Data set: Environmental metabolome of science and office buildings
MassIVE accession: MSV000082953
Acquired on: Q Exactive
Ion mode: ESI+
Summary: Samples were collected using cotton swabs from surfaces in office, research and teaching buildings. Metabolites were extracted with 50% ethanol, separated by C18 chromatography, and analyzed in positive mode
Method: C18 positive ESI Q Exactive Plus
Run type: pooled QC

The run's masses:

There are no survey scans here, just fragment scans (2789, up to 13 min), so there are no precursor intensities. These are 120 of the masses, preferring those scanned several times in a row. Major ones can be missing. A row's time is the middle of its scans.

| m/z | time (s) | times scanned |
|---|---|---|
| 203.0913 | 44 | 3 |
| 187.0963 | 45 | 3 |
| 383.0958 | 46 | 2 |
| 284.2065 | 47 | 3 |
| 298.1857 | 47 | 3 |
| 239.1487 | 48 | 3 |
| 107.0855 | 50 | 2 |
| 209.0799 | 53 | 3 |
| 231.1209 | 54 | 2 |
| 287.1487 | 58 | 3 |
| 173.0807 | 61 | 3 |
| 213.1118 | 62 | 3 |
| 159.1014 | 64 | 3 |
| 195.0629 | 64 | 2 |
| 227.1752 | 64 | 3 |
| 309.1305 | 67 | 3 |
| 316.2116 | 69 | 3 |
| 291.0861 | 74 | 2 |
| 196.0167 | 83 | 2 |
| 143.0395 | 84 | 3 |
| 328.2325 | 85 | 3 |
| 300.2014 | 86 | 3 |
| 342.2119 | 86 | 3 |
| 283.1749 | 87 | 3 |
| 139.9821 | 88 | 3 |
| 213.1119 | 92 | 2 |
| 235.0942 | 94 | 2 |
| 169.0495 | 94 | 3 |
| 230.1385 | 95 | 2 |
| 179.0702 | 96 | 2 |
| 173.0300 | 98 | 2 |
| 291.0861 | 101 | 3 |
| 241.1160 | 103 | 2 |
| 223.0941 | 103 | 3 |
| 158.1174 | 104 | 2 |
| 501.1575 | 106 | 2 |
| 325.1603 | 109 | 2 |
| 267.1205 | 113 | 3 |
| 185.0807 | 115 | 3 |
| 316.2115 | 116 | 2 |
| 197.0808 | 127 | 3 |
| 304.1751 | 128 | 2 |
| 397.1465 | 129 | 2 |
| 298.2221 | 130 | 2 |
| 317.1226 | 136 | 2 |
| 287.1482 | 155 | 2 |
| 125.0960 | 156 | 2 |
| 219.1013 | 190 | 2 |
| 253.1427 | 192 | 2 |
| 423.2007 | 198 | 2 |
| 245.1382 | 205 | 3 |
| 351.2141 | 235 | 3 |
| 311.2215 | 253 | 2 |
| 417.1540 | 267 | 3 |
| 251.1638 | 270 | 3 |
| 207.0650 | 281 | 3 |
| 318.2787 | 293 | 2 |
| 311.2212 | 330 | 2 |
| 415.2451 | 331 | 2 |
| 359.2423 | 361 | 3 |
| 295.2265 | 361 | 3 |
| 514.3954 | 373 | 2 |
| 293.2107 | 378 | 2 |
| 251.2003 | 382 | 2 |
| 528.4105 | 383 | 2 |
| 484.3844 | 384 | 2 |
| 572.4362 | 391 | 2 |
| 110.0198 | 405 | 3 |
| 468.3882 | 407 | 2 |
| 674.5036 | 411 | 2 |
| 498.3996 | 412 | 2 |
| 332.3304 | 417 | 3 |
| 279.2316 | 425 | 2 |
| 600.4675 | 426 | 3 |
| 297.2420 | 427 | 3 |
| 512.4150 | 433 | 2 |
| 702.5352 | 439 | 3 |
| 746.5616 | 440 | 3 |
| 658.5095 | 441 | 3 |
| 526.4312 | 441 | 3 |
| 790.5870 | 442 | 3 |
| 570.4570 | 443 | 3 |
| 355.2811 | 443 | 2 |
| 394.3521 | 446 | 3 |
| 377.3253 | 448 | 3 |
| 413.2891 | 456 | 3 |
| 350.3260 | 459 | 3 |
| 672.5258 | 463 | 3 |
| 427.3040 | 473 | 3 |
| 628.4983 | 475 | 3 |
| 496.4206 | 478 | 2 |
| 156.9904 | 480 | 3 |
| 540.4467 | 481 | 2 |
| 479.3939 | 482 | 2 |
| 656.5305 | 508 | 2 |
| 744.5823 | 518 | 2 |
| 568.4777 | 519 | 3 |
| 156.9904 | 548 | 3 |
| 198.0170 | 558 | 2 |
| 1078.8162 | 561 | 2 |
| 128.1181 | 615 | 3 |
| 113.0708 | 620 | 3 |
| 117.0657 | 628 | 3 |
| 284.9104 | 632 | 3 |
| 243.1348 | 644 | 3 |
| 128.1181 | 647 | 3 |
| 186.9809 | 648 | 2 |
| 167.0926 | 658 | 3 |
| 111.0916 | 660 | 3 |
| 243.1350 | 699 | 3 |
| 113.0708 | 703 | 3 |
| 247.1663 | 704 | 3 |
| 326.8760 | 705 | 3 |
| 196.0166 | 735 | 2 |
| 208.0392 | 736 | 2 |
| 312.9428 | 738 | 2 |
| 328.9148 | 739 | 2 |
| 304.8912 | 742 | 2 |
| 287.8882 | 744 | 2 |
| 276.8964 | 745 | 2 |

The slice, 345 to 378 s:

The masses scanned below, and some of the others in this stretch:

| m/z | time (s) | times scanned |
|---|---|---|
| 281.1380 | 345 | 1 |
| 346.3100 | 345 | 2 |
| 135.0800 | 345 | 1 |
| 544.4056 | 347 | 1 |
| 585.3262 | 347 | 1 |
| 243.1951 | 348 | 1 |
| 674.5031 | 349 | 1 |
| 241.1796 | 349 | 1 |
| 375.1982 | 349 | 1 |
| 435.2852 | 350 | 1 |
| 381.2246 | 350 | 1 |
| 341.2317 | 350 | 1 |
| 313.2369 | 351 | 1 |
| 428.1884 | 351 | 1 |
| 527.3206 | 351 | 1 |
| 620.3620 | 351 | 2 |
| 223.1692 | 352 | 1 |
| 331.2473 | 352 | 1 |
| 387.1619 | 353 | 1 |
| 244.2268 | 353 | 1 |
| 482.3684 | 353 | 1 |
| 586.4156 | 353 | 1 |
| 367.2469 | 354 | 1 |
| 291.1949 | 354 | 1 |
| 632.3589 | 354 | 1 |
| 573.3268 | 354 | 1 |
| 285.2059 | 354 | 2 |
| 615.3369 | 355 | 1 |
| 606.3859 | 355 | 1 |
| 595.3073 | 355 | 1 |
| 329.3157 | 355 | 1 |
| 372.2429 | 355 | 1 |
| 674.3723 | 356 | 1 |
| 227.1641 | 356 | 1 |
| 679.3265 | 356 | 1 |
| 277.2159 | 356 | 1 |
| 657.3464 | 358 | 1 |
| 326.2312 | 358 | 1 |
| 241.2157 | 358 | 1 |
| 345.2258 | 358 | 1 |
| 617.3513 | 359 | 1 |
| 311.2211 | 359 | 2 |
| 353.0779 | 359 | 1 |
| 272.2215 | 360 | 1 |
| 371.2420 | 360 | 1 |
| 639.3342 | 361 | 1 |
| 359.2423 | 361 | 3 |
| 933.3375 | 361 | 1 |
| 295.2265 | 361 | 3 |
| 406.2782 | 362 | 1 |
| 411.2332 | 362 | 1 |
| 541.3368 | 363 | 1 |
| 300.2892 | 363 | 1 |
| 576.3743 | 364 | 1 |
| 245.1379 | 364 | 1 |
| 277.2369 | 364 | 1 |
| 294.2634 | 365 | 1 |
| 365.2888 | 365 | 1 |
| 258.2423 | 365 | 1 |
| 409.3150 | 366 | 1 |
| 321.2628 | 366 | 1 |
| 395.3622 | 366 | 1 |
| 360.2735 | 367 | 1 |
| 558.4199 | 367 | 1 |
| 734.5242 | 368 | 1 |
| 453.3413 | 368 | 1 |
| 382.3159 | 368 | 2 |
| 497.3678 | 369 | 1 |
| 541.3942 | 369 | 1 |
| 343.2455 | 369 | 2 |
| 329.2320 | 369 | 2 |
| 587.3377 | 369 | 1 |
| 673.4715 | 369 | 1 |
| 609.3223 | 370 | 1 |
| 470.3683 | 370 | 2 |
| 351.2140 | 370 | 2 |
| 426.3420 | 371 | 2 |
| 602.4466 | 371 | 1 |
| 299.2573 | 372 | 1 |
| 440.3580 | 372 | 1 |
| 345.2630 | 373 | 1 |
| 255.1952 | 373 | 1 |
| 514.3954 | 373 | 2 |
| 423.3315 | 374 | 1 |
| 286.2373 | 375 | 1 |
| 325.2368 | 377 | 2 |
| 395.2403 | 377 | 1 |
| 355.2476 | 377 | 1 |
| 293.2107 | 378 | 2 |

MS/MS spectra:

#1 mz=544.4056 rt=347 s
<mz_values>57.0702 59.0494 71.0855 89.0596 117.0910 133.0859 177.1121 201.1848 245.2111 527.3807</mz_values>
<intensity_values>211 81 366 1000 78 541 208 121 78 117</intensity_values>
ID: Ion formula C26H58NO10+; adduct and structure open. (p = 1.00). Class: Organooxygen compounds.
Fragment ions:
- 57.0702 = C4H9+
- 59.0494 = C3H7O+
- 71.0855 = C5H11+
- 89.0596 = C4H9O2+
- 117.0910 = C6H13O2+
- 133.0859 = C6H13O3+
- 177.1121 = C8H17O4+
- 201.1848 = C12H25O2+
- 245.2111 = C14H29O3+

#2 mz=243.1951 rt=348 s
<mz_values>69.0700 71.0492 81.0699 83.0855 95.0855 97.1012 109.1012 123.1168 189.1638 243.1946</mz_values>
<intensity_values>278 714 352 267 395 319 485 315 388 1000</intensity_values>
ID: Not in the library, but it fragments like FA 18:2;O offset by -54.0470 = -C4H6. Ion C14H27O3+, neutral C14H26O3. Treat the relationship as a lead only.
Fragment ions:
- 69.0700 = C5H9+
- 71.0492 = C4H7O+
- 81.0699 = C6H9+
- 83.0855 = C6H11+
- 95.0855 = C7H11+
- 97.1012 = C7H13+
- 109.1012 = C8H13+
- 123.1168 = C9H15+
- 189.1638 = C14H21+
- 243.1946 = C14H27O3+ precursor

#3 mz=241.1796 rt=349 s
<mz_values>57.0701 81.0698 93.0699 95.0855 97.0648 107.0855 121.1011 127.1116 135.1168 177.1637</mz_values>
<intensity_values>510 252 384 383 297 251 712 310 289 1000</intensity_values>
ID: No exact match. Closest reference: 8-hydroxy-8-(3-octyloxiran-2-yl)octanoic acid, CCCCCCCCC1OC1C(O)CCCCCCC(=O)O ([M+H-H2O]+ 297.2424), shifted by -56.0626 (-C4H8). Ion formula C14H25O3+. The link is tentative.
Fragment ions:
- 57.0701 = C4H9+
- 81.0698 = C6H9+
- 93.0699 = C7H9+
- 95.0855 = C7H11+
- 97.0648 = C6H9O+
- 107.0855 = C8H11+
- 121.1011 = C9H13+
- 135.1168 = C10H15+
- 177.1637 = C13H21+

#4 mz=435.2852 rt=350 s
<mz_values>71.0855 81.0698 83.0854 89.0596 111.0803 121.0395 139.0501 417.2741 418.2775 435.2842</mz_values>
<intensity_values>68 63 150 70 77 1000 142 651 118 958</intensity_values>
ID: The ion is best explained as C24H39N2O5+.
Fragment ions:
- 71.0855 = C5H11+
- 81.0698 = C6H9+
- 83.0854 = C6H11+
- 111.0803 = C7H11O+
- 121.0395 = C6H5N2O+
- 139.0501 = C6H7N2O2+
- 417.2741 = C24H37N2O4+
- 435.2842 = C24H39N2O5+ precursor

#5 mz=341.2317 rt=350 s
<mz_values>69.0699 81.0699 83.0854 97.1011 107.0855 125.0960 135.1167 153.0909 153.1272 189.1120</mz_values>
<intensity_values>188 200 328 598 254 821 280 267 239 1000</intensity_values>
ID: Ion formula C19H33O5+; adduct and structure open. (p = 0.97).
Fragment ions:
- 69.0699 = C5H9+
- 81.0699 = C6H9+
- 83.0854 = C6H11+
- 97.1011 = C7H13+
- 107.0855 = C8H11+
- 125.0960 = C8H13O+
- 135.1167 = C10H15+
- 153.0909 = C9H13O2+
- 153.1272 = C10H17O+
- 189.1120 = C9H17O4+

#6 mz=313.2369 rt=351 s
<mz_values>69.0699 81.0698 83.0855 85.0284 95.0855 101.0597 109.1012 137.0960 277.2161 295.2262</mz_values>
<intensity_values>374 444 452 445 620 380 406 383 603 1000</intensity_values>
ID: Level 3: related to FA 18:2;O, with +O (+15.9949 Da). Ion C18H33O4+, neutral C18H32O4. The formula is firmer than the structure.
Fragment ions:
- 69.0699 = C5H9+
- 81.0698 = C6H9+
- 83.0855 = C6H11+
- 85.0284 = C4H5O2+
- 95.0855 = C7H11+
- 101.0597 = C5H9O2+
- 109.1012 = C8H13+
- 137.0960 = C9H13O+
- 277.2161 = C18H29O2+
- 295.2262 = C18H31O3+

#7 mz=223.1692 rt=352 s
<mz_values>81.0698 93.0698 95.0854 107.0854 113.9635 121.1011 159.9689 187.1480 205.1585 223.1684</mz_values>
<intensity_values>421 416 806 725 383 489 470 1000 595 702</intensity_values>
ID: Ion formula C14H23O2+; adduct and structure open. (p = 1.00).
Fragment ions:
- 81.0698 = C6H9+
- 93.0698 = C7H9+
- 95.0854 = C7H11+
- 107.0854 = C8H11+
- 121.1011 = C9H13+
- 187.1480 = C14H19+
- 205.1585 = C14H21O+
- 223.1684 = C14H23O2+ precursor

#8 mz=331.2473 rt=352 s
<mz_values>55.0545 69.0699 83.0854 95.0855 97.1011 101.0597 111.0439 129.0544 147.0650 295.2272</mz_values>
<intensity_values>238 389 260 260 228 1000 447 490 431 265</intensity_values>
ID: C18H35O5+; most likely C18H34O5 as [M+H]+. No structure assigned. (p = 0.99).
Fragment ions:
- 55.0545 = C4H7+
- 69.0699 = C5H9+
- 83.0854 = C6H11+
- 95.0855 = C7H11+
- 97.1011 = C7H13+
- 101.0597 = C5H9O2+
- 111.0439 = C6H7O2+
- 129.0544 = C6H9O3+
- 147.0650 = C6H11O4+
- 295.2272 = C18H31O3+

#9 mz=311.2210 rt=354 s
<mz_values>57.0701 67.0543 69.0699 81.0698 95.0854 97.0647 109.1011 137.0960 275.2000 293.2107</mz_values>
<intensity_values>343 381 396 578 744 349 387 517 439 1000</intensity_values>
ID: Ion formula C18H31O4+; adduct and structure open. (p = 1.00).
Fragment ions:
- 57.0701 = C4H9+
- 67.0543 = C5H7+
- 69.0699 = C5H9+
- 81.0698 = C6H9+
- 95.0854 = C7H11+
- 97.0647 = C6H9O+
- 109.1011 = C8H13+
- 137.0960 = C9H13O+
- 275.2000 = C18H27O2+
- 293.2107 = C18H29O3+

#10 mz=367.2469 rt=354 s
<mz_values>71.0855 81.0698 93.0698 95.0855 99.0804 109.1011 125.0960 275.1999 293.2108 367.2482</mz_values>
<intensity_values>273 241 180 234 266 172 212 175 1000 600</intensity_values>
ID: Ion formula C21H35O5+; adduct and structure open. (p = 0.96).
Fragment ions:
- 71.0855 = C5H11+
- 81.0698 = C6H9+
- 93.0698 = C7H9+
- 95.0855 = C7H11+
- 99.0804 = C6H11O+
- 109.1011 = C8H13+
- 125.0960 = C8H13O+
- 275.1999 = C18H27O2+
- 293.2108 = C18H29O3+
- 367.2482 = C21H35O5+ precursor

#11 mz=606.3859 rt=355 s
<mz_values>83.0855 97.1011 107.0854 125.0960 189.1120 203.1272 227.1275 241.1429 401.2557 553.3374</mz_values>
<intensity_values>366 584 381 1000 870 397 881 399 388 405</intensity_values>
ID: Best ion formula, uncertain: C30H56NO11+.
Fragment ions:
- 83.0855 = C6H11+
- 97.1011 = C7H13+
- 107.0854 = C8H11+
- 125.0960 = C8H13O+
- 189.1120 = C9H17O4+
- 203.1272 = C10H19O4+
- 227.1275 = C12H19O4+
- 241.1429 = C13H21O4+
- 553.3374 = C30H49O9+

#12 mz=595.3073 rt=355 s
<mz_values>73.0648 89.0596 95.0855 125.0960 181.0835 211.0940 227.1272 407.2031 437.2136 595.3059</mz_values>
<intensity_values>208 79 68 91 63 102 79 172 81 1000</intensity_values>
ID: Best ion formula, uncertain: C29H48NaO11+.
Fragment ions:
- 73.0648 = C4H9O+
- 89.0596 = C4H9O2+
- 95.0855 = C7H11+
- 125.0960 = C8H13O+
- 181.0835 = C8H14NaO3+
- 211.0940 = C9H16NaO4+
- 227.1272 = C12H19O4+
- 407.2031 = C20H32NaO7+
- 437.2136 = C21H34NaO8+
- 595.3059 = C29H48NaO11+ precursor

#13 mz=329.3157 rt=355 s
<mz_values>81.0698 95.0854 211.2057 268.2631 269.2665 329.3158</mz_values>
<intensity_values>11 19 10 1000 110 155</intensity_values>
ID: [M+H]+ of C19H40N2O2; probably N,N-dimethyl-3-(tetradecanoylamino)propan-1-amine oxide, CCCCCCCCCCCCCC(=O)NCCC[N+](C)(C)[O-] or a near isomer. (p = 0.72).
Fragment ions:
- 268.2631 = C17H34NO+
- 329.3158 = C19H41N2O2+ precursor

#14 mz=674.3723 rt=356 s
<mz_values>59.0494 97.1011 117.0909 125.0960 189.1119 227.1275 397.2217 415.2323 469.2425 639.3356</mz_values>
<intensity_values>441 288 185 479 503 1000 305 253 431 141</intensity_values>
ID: Best ion formula, uncertain: C33H56NO13+. Another ion of the same compound would help confirm this. (p = 0.53).
Fragment ions:
- 59.0494 = C3H7O+
- 97.1011 = C7H13+
- 117.0909 = C6H13O2+
- 125.0960 = C8H13O+
- 189.1119 = C9H17O4+
- 227.1275 = C12H19O4+
- 397.2217 = C21H33O7+
- 415.2323 = C21H35O8+
- 469.2425 = C24H37O9+
- 639.3356 = C33H51O12+

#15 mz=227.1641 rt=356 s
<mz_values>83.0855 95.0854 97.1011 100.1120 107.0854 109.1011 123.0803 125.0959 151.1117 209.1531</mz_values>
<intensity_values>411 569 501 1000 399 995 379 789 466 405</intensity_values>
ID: C13H23O3+; most likely C13H22O3 as [M+H]+. No structure assigned. (p = 0.81).
Fragment ions:
- 83.0855 = C6H11+
- 95.0854 = C7H11+
- 97.1011 = C7H13+
- 107.0854 = C8H11+
- 109.1011 = C8H13+
- 123.0803 = C8H11O+
- 125.0959 = C8H13O+
- 151.1117 = C10H15O+
- 209.1531 = C13H21O2+

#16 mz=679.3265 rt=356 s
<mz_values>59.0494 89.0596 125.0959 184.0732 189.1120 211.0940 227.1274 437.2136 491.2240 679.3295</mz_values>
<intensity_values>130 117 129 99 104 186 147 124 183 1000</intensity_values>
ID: Small ions: 125.0959 C8H13O+, 89.0596 C4H9O2+, 59.0494 C3H7O+.

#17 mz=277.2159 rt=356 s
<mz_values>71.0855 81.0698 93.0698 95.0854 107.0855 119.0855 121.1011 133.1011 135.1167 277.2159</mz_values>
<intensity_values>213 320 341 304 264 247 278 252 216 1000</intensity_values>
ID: Ion formula C18H29O2+; adduct and structure open. (p = 1.00).
Fragment ions:
- 71.0855 = C5H11+
- 81.0698 = C6H9+
- 93.0698 = C7H9+
- 95.0854 = C7H11+
- 107.0855 = C8H11+
- 119.0855 = C9H11+
- 121.1011 = C9H13+
- 133.1011 = C10H13+
- 135.1167 = C10H15+
- 277.2159 = C18H29O2+ precursor

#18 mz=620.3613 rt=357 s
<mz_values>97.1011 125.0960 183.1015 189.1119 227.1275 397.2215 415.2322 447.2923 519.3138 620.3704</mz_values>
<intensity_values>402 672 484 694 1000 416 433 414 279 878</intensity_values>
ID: Small ions: 125.0960 C8H13O+, 97.1011 C7H13+.

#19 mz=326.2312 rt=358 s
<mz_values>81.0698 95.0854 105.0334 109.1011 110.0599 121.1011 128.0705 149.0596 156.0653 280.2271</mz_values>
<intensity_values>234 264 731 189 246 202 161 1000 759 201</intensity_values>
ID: Tentatively the lipid FA 16:2;O amide of glycine (C18H31NO4, [M+H]+). (p = 0.51).
Fragment ions:
- 81.0698 = C6H9+
- 95.0854 = C7H11+
- 105.0334 = C7H5O+
- 109.1011 = C8H13+
- 110.0599 = C6H8NO+
- 121.1011 = C9H13+
- 128.0705 = C6H10NO2+
- 149.0596 = C9H9O2+
- 156.0653 = C7H10NO3+
- 280.2271 = C17H30NO2+

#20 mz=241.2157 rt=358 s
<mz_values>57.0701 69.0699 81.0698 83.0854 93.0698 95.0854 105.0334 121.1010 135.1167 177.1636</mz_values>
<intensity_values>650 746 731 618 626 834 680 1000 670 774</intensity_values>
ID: Level 3: related to FA 18:1, with -C3H6 (-42.0470 Da). Likely C15H28O2, observed as [M+H]+. Likely change: C3H6 fewer (shorter chain). The link is tentative.
Fragment ions:
- 57.0701 = C4H9+
- 69.0699 = C5H9+
- 81.0698 = C6H9+
- 83.0854 = C6H11+
- 93.0698 = C7H9+
- 95.0854 = C7H11+
- 121.1010 = C9H13+
- 177.1636 = C13H21+

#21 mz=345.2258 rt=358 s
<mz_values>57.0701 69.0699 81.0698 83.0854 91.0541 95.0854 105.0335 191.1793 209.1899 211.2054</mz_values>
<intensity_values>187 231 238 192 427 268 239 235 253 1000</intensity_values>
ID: C18H33O6+; most likely C18H32O6 as [M+H]+. No structure assigned. A better scan would help confirm this. (p = 0.72).
Fragment ions:
- 57.0701 = C4H9+
- 69.0699 = C5H9+
- 81.0698 = C6H9+
- 83.0854 = C6H11+
- 91.0541 = C7H7+
- 95.0854 = C7H11+
- 105.0335 = C7H5O+
- 191.1793 = C14H23+
- 209.1899 = C14H25O+
- 211.2054 = C14H27O+

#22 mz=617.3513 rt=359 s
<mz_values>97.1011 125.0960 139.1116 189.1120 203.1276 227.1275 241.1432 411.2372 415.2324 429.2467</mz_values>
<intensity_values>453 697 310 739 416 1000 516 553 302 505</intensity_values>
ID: Best ion formula, uncertain: C31H53O12+.
Fragment ions:
- 97.1011 = C7H13+
- 125.0960 = C8H13O+
- 139.1116 = C9H15O+
- 189.1120 = C9H17O4+
- 203.1276 = C10H19O4+
- 227.1275 = C12H19O4+
- 241.1432 = C13H21O4+
- 411.2372 = C22H35O7+
- 415.2324 = C21H35O8+
- 429.2467 = C22H37O8+

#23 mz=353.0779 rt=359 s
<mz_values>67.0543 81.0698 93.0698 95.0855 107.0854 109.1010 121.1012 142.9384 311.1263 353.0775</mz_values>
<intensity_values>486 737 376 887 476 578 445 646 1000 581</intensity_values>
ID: C18H18KO5+; most likely C18H18O5 as [M+K]+. No structure assigned. A better scan would help confirm this. (p = 0.72).
Fragment ions:
- 67.0543 = C5H7+
- 81.0698 = C6H9+
- 93.0698 = C7H9+
- 95.0855 = C7H11+
- 107.0854 = C8H11+
- 109.1010 = C8H13+
- 121.1012 = C9H13+
- 142.9384 = C2KO5+
- 353.0775 = C18H18KO5+ precursor

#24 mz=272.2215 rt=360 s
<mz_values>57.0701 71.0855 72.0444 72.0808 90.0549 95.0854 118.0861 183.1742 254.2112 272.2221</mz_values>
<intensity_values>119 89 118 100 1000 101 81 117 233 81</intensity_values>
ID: [M+H]+ of C15H29NO3; probably 3-(dodecanoylamino)propanoic acid, CCCCCCCCCCCC(=O)NCCC(=O)O or a near isomer. (p = 0.71). Class: Fatty Acyls.
Fragment ions:
- 57.0701 = C4H9+
- 71.0855 = C5H11+
- 72.0444 = C3H6NO+
- 72.0808 = C4H10N+
- 90.0549 = C3H8NO2+
- 95.0854 = C7H11+
- 118.0861 = C5H12NO2+
- 183.1742 = C12H23O+
- 254.2112 = C15H28NO2+
- 272.2221 = C15H30NO3+ precursor

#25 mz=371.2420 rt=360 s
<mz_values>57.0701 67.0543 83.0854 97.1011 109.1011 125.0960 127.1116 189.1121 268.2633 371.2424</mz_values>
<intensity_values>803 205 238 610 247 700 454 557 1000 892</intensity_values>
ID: Best ion formula, uncertain: C20H35O6+. (p = 0.88).
Fragment ions:
- 57.0701 = C4H9+
- 67.0543 = C5H7+
- 83.0854 = C6H11+
- 97.1011 = C7H13+
- 109.1011 = C8H13+
- 125.0960 = C8H13O+
- 127.1116 = C8H15O+
- 189.1121 = C9H17O4+
- 371.2424 = C20H35O6+ precursor

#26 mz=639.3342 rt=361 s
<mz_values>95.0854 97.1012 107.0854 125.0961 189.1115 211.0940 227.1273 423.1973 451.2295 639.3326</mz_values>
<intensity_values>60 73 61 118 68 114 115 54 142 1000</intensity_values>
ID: Best ion formula, uncertain: C31H52NaO12+.
Fragment ions:
- 95.0854 = C7H11+
- 97.1012 = C7H13+
- 107.0854 = C8H11+
- 125.0961 = C8H13O+
- 189.1115 = C9H17O4+
- 211.0940 = C9H16NaO4+
- 227.1273 = C12H19O4+
- 423.1973 = C20H32NaO8+
- 451.2295 = C22H36NaO8+
- 639.3326 = C31H52NaO12+ precursor

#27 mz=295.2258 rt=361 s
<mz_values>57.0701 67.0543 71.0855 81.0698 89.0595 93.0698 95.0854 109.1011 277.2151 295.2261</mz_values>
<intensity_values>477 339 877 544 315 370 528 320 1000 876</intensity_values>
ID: Ion formula C18H31O3+; adduct and structure open. (p = 1.00).
Fragment ions:
- 57.0701 = C4H9+
- 67.0543 = C5H7+
- 71.0855 = C5H11+
- 81.0698 = C6H9+
- 93.0698 = C7H9+
- 95.0854 = C7H11+
- 109.1011 = C8H13+
- 277.2151 = C18H29O2+
- 295.2261 = C18H31O3+ precursor

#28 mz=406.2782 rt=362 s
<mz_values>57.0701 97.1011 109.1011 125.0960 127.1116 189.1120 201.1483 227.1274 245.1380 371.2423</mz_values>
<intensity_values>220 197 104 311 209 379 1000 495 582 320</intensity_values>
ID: Best ion formula, uncertain: C20H40NO7+.
Fragment ions:
- 57.0701 = C4H9+
- 97.1011 = C7H13+
- 109.1011 = C8H13+
- 125.0960 = C8H13O+
- 127.1116 = C8H15O+
- 189.1120 = C9H17O4+
- 201.1483 = C11H21O3+
- 245.1380 = C12H21O5+
- 371.2423 = C20H35O6+

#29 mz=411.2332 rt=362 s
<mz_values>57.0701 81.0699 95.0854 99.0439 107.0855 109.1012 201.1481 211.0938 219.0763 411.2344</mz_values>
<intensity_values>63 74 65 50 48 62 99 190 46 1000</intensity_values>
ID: Best ion formula, uncertain: C20H36NaO7+.
Fragment ions:
- 57.0701 = C4H9+
- 81.0699 = C6H9+
- 95.0854 = C7H11+
- 99.0439 = C5H7O2+
- 107.0855 = C8H11+
- 109.1012 = C8H13+
- 201.1481 = C11H21O3+
- 211.0938 = C9H16NaO4+
- 411.2344 = C20H36NaO7+ precursor

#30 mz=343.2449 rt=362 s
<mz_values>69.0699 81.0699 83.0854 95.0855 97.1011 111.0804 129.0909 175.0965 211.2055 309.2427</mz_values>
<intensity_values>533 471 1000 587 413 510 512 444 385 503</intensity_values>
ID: C17H36NaO5+; most likely C17H36O5 as [M+Na]+. No structure assigned. Another ion of the same compound would help confirm this. (p = 0.89).
Fragment ions:
- 69.0699 = C5H9+
- 81.0699 = C6H9+
- 83.0854 = C6H11+
- 95.0855 = C7H11+
- 97.1011 = C7H13+
- 111.0804 = C7H11O+
- 129.0909 = C7H13O2+
- 175.0965 = C8H15O4+
- 211.2055 = C14H27O+

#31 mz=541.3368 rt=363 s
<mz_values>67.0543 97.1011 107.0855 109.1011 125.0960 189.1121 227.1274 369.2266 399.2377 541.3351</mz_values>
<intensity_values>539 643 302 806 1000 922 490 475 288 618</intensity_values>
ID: Best ion formula, uncertain: C29H49O9+. A better scan would help confirm this. (p = 0.74).
Fragment ions:
- 67.0543 = C5H7+
- 97.1011 = C7H13+
- 107.0855 = C8H11+
- 109.1011 = C8H13+
- 125.0960 = C8H13O+
- 189.1121 = C9H17O4+
- 227.1274 = C12H19O4+
- 369.2266 = C20H33O6+
- 399.2377 = C21H35O7+
- 541.3351 = C29H49O9+ precursor

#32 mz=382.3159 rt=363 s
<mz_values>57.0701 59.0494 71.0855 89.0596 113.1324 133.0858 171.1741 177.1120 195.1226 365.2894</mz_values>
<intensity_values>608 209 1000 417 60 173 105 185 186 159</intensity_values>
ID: Tentatively 3,6,9,12,15-Pentaoxatetracosan-1-ol, CCCCCCCCCOCCOCCOCCOCCOCCO or a related isomer (C19H40O6, [M+NH4]+). (p = 0.51).
Fragment ions:
- 57.0701 = C4H9+
- 59.0494 = C3H7O+
- 71.0855 = C5H11+
- 89.0596 = C4H9O2+
- 113.1324 = C8H17+
- 133.0858 = C6H13O3+
- 171.1741 = C11H23O+
- 177.1120 = C8H17O4+
- 195.1226 = C8H19O5+
- 365.2894 = C19H41O6+

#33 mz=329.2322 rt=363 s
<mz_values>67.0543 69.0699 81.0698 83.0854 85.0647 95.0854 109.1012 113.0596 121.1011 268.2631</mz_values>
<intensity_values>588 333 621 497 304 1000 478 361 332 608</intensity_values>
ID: Ion formula C18H33O5+; adduct and structure open. (p = 0.98).
Fragment ions:
- 67.0543 = C5H7+
- 69.0699 = C5H9+
- 81.0698 = C6H9+
- 83.0854 = C6H11+
- 85.0647 = C5H9O+
- 95.0854 = C7H11+
- 109.1012 = C8H13+
- 113.0596 = C6H9O2+
- 121.1011 = C9H13+

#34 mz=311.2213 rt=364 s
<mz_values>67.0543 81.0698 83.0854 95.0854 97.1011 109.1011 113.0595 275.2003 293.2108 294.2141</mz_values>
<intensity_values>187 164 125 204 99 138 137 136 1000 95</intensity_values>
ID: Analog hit: 8-hydroxy-8-(3-octyloxiran-2-yl)octanoic acid | CCCCCCCCC1OC1C(O)CCCCCCC(=O)O | [M+H-H2O]+ | delta +13.9793 | +O -H2. That gives C18H31O4+. The formula is firmer than the structure.
Fragment ions:
- 67.0543 = C5H7+
- 81.0698 = C6H9+
- 83.0854 = C6H11+
- 95.0854 = C7H11+
- 97.1011 = C7H13+
- 109.1011 = C8H13+
- 275.2003 = C18H27O2+
- 293.2108 = C18H29O3+

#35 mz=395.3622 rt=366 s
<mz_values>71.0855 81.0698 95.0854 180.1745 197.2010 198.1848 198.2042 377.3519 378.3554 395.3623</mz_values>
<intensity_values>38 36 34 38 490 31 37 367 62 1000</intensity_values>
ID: Best ion formula, uncertain: C24H47N2O2+. (p = 0.78).
Fragment ions:
- 71.0855 = C5H11+
- 81.0698 = C6H9+
- 95.0854 = C7H11+
- 180.1745 = C12H22N+
- 197.2010 = C12H25N2+
- 198.1848 = C12H24NO+
- 377.3519 = C24H45N2O+
- 395.3623 = C24H47N2O2+ precursor

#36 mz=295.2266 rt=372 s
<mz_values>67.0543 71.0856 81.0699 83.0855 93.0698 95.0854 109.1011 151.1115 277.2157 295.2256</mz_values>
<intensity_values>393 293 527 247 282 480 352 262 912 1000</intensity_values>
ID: Ion formula C18H31O3+; adduct and structure open. (p = 1.00).
Fragment ions:
- 67.0543 = C5H7+
- 71.0856 = C5H11+
- 81.0699 = C6H9+
- 83.0855 = C6H11+
- 93.0698 = C7H9+
- 95.0854 = C7H11+
- 109.1011 = C8H13+
- 151.1115 = C10H15O+
- 277.2157 = C18H29O2+
- 295.2256 = C18H31O3+ precursor

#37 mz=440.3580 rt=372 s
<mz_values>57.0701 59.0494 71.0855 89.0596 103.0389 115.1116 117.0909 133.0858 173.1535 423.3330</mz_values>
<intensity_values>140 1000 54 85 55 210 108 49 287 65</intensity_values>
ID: C22H50NO7+; most likely C22H46O7 as [M+NH4]+. No structure assigned. (p = 0.95). Class: Organooxygen compounds.
Fragment ions:
- 57.0701 = C4H9+
- 59.0494 = C3H7O+
- 71.0855 = C5H11+
- 89.0596 = C4H9O2+
- 103.0389 = C4H7O3+
- 115.1116 = C7H15O+
- 117.0909 = C6H13O2+
- 133.0858 = C6H13O3+
- 173.1535 = C10H21O2+
Structure candidates for C22H46O7 [M+NH4]+, most likely first:
- CCCCOCC(C)OCC(C)OCC(C)OCC(C)OCC(C)OCC(C)O 0.44
- CCCCOC(C)COC(C)COC(C)COC(C)COC(C)COC(C)CO 0.14
- CC(C)COC(C)COC(C)COC(C)COC(C)COC(C)COC(C)CO 0.05
- not listed 0.37

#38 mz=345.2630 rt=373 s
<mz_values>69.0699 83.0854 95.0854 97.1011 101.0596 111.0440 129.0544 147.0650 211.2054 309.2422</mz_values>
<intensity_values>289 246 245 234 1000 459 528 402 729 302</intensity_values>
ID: C19H37O5+; most likely C19H36O5 as [M+H]+. No structure assigned. (p = 0.96).
Fragment ions:
- 69.0699 = C5H9+
- 83.0854 = C6H11+
- 95.0854 = C7H11+
- 97.1011 = C7H13+
- 101.0596 = C5H9O2+
- 111.0440 = C6H7O2+
- 129.0544 = C6H9O3+
- 147.0650 = C6H11O4+
- 211.2054 = C14H27O+
- 309.2422 = C19H33O3+

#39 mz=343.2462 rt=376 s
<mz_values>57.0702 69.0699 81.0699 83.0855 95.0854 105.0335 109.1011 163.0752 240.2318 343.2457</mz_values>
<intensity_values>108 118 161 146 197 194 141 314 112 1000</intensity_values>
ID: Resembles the [M+H-H2O]+ spectrum of FA 18:1;O2 (m/z 297.2424); the precursor differs by +CH2O2. Ion formula C19H35O5+. The formula is firmer than the structure.
Fragment ions:
- 57.0702 = C4H9+
- 69.0699 = C5H9+
- 81.0699 = C6H9+
- 83.0855 = C6H11+
- 95.0854 = C7H11+
- 109.1011 = C8H13+
- 163.0752 = C10H11O2+
- 343.2457 = C19H35O5+ precursor

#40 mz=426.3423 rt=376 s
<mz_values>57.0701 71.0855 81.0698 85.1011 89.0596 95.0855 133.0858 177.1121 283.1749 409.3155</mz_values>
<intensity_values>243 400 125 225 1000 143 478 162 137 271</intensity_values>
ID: C21H48NO7+; most likely C21H44O7 as [M+NH4]+. No structure assigned. (p = 0.99).
Fragment ions:
- 57.0701 = C4H9+
- 71.0855 = C5H11+
- 81.0698 = C6H9+
- 85.1011 = C6H13+
- 89.0596 = C4H9O2+
- 95.0855 = C7H11+
- 133.0858 = C6H13O3+
- 177.1121 = C8H17O4+
- 283.1749 = C12H27O7+
- 409.3155 = C21H45O7+

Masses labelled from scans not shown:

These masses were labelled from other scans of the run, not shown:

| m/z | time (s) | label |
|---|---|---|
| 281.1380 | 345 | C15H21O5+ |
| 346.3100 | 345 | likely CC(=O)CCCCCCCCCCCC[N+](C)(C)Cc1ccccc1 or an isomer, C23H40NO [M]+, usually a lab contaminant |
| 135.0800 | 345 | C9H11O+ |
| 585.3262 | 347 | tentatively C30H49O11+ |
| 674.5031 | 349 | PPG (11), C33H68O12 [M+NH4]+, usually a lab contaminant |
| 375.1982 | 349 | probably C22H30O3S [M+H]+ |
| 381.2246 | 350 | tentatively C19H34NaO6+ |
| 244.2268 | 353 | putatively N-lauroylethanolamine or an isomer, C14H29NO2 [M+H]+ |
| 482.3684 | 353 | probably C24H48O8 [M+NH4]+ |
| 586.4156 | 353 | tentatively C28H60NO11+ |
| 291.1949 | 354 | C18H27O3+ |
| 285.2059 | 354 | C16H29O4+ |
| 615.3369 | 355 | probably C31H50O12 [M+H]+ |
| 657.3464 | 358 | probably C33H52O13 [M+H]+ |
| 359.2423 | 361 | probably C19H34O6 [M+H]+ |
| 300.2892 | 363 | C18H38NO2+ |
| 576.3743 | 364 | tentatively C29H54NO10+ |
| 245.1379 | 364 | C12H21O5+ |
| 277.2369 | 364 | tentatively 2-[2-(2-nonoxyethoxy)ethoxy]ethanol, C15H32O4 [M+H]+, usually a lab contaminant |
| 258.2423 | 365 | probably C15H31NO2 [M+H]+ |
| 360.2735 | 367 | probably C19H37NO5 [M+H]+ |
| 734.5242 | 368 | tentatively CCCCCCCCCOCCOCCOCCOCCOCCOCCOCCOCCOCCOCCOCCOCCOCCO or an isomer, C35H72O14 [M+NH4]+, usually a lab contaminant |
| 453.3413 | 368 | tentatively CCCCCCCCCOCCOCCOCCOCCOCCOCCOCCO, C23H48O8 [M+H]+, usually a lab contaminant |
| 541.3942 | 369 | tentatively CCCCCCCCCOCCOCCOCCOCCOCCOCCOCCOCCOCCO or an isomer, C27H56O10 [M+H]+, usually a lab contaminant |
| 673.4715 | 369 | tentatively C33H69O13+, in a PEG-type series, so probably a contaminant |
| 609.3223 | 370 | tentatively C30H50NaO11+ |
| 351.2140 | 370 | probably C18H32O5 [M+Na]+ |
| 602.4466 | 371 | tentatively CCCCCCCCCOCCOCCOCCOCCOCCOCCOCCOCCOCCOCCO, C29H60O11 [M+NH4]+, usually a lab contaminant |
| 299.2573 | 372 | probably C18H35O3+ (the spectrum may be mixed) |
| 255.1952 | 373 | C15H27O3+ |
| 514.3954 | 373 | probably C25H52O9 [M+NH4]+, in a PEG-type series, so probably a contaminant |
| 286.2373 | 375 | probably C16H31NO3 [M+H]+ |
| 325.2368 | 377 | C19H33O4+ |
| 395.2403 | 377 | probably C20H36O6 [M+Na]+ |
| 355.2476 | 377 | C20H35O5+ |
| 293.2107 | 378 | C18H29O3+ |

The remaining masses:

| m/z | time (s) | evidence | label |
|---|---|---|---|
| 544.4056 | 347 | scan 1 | C26H58NO10+ |
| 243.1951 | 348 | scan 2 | C14H27O3+ |
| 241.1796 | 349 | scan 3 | C14H25O3+ |
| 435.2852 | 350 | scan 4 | C24H39N2O5+ |
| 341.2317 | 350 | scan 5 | C19H33O5+ |
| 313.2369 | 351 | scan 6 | C18H33O4+ |
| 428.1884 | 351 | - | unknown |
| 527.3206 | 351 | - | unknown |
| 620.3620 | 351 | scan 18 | unknown |
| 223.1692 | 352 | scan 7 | C14H23O2+ |
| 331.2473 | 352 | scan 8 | probably C18H34O5 [M+H]+ |
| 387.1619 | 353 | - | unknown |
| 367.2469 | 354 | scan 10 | C21H35O5+ |
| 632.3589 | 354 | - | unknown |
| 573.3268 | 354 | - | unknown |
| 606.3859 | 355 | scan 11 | tentatively C30H56NO11+ |
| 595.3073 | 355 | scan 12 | tentatively C29H48NaO11+ |
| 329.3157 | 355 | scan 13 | likely N,N-dimethyl-3-(tetradecanoylamino)propan-1-amine oxide or an isomer, C19H40N2O2 [M+H]+, usually a lab contaminant |
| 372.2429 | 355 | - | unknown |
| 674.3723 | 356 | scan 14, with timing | probably [M+NH4]+ of the molecule that gives 657.3464 (C33H52O13) |
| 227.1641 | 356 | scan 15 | probably C13H22O3 [M+H]+ |
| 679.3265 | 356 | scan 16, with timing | probably [M+Na]+ of the molecule that gives 657.3464 (C33H52O13) |
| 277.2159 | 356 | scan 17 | C18H29O2+ |
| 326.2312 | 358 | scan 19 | tentatively FA 16:2;O amide of glycine, C18H31NO4 [M+H]+ |
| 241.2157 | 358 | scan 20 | probably C15H28O2 [M+H]+ |
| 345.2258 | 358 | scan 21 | probably C18H32O6 [M+H]+ |
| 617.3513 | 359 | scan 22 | tentatively C31H53O12+ |
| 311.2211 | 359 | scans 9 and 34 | C18H31O4+ |
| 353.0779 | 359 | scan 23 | probably C18H18O5 [M+K]+ |
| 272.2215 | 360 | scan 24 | likely 3-(dodecanoylamino)propanoic acid or an isomer, C15H29NO3 [M+H]+ |
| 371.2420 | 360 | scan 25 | tentatively C20H35O6+ |
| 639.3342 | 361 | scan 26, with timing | tentatively C31H52NaO12+, though it may just be [M+H-H2O]+ of the molecule that gives 657.3464 (C33H52O13) |
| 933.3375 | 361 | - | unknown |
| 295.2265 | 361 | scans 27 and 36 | C18H31O3+ |
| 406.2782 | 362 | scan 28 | tentatively C20H40NO7+ |
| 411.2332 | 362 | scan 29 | tentatively C20H36NaO7+ |
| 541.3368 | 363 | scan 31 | tentatively C29H49O9+ |
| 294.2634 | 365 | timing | probably [M+NH4]+ of the molecule that gives 277.2369 (tentatively 2-[2-(2-nonoxyethoxy)ethoxy]ethanol), usually a lab contaminant |
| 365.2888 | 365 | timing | probably [M+H]+ of the molecule that gives 382.3159 (tentatively 3,6,9,12,15-Pentaoxatetracosan-1-ol or an isomer), usually a lab contaminant |
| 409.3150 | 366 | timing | probably [M+H]+ of the molecule that gives 426.3420 (C21H44O7), in a PEG-type series, so probably a contaminant |
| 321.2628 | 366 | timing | probably [M+H]+ of the molecule that gives 343.2455 (C17H36O5) |
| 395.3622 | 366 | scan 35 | tentatively C24H47N2O2+ |
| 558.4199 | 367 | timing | probably [M+NH4]+ of the molecule that gives 541.3942 (tentatively CCCCCCCCCOCCOCCOCCOCCOCCOCCOCCOCCOCCO or an isomer), usually a lab contaminant |
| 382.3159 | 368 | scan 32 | tentatively 3,6,9,12,15-Pentaoxatetracosan-1-ol or an isomer, C19H40O6 [M+NH4]+, usually a lab contaminant |
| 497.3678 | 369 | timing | probably [M+H]+ of the molecule that gives 514.3954 (C25H52O9), in a PEG-type series, so probably a contaminant |
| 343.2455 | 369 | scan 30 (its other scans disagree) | probably C17H36O5 [M+Na]+ |
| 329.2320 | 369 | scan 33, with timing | probably [M+H]+ of the molecule that gives 351.2140 (C18H32O5) |
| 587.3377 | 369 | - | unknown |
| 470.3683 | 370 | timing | probably [M+NH4]+ of the molecule that gives 453.3413 (tentatively CCCCCCCCCOCCOCCOCCOCCOCCOCCOCCO), usually a lab contaminant |
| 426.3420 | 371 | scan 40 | probably C21H44O7 [M+NH4]+, in a PEG-type series, so probably a contaminant |
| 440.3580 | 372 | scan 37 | probably C22H46O7 [M+NH4]+ |
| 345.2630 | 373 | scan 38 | probably C19H36O5 [M+H]+ |
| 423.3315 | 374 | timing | probably [M+H]+ of the molecule that gives 440.3580 (C22H46O7) |

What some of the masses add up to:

- At 358 s, 3 masses probably come from one molecule, C33H52O13: 657.3464 [M+H]+, 679.3265 [M+Na]+ and 674.3723 [M+NH4]+.
- At 364 s, 2 masses probably come from one molecule, tentatively 2-[2-(2-nonoxyethoxy)ethoxy]ethanol (C15H32O4), usually a lab contaminant: 277.2369 [M+H]+ and 294.2634 [M+NH4]+.
- At 368 s, 2 masses probably come from one molecule, tentatively CCCCCCCCCOCCOCCOCCOCCOCCOCCOCCO (C23H48O8), usually a lab contaminant: 453.3413 [M+H]+ and 470.3683 [M+NH4]+.
- At 368 s, 2 masses probably come from one molecule, tentatively 3,6,9,12,15-Pentaoxatetracosan-1-ol or an isomer (C19H40O6), usually a lab contaminant: 382.3159 [M+NH4]+ and 365.2888 [M+H]+.
- At 369 s, 2 masses probably come from one molecule, tentatively CCCCCCCCCOCCOCCOCCOCCOCCOCCOCCOCCOCCO or an isomer (C27H56O10), usually a lab contaminant: 541.3942 [M+H]+ and 558.4199 [M+NH4]+.
- At 369 s, 2 masses probably come from one molecule, C17H36O5: 343.2455 [M+Na]+ and 321.2628 [M+H]+.
- At 370 s, 2 masses probably come from one molecule, C18H32O5: 351.2140 [M+Na]+ and 329.2320 [M+H]+.
- At 371 s, 2 masses probably come from one molecule, C21H44O7, in a PEG-type series, so probably a contaminant: 426.3420 [M+NH4]+ and 409.3150 [M+H]+.
- At 372 s, 2 masses probably come from one molecule, C22H46O7: 440.3580 [M+NH4]+ and 423.3315 [M+H]+.
- At 373 s, 2 masses probably come from one molecule, C25H52O9, in a PEG-type series, so probably a contaminant: 514.3954 [M+NH4]+ and 497.3678 [M+H]+.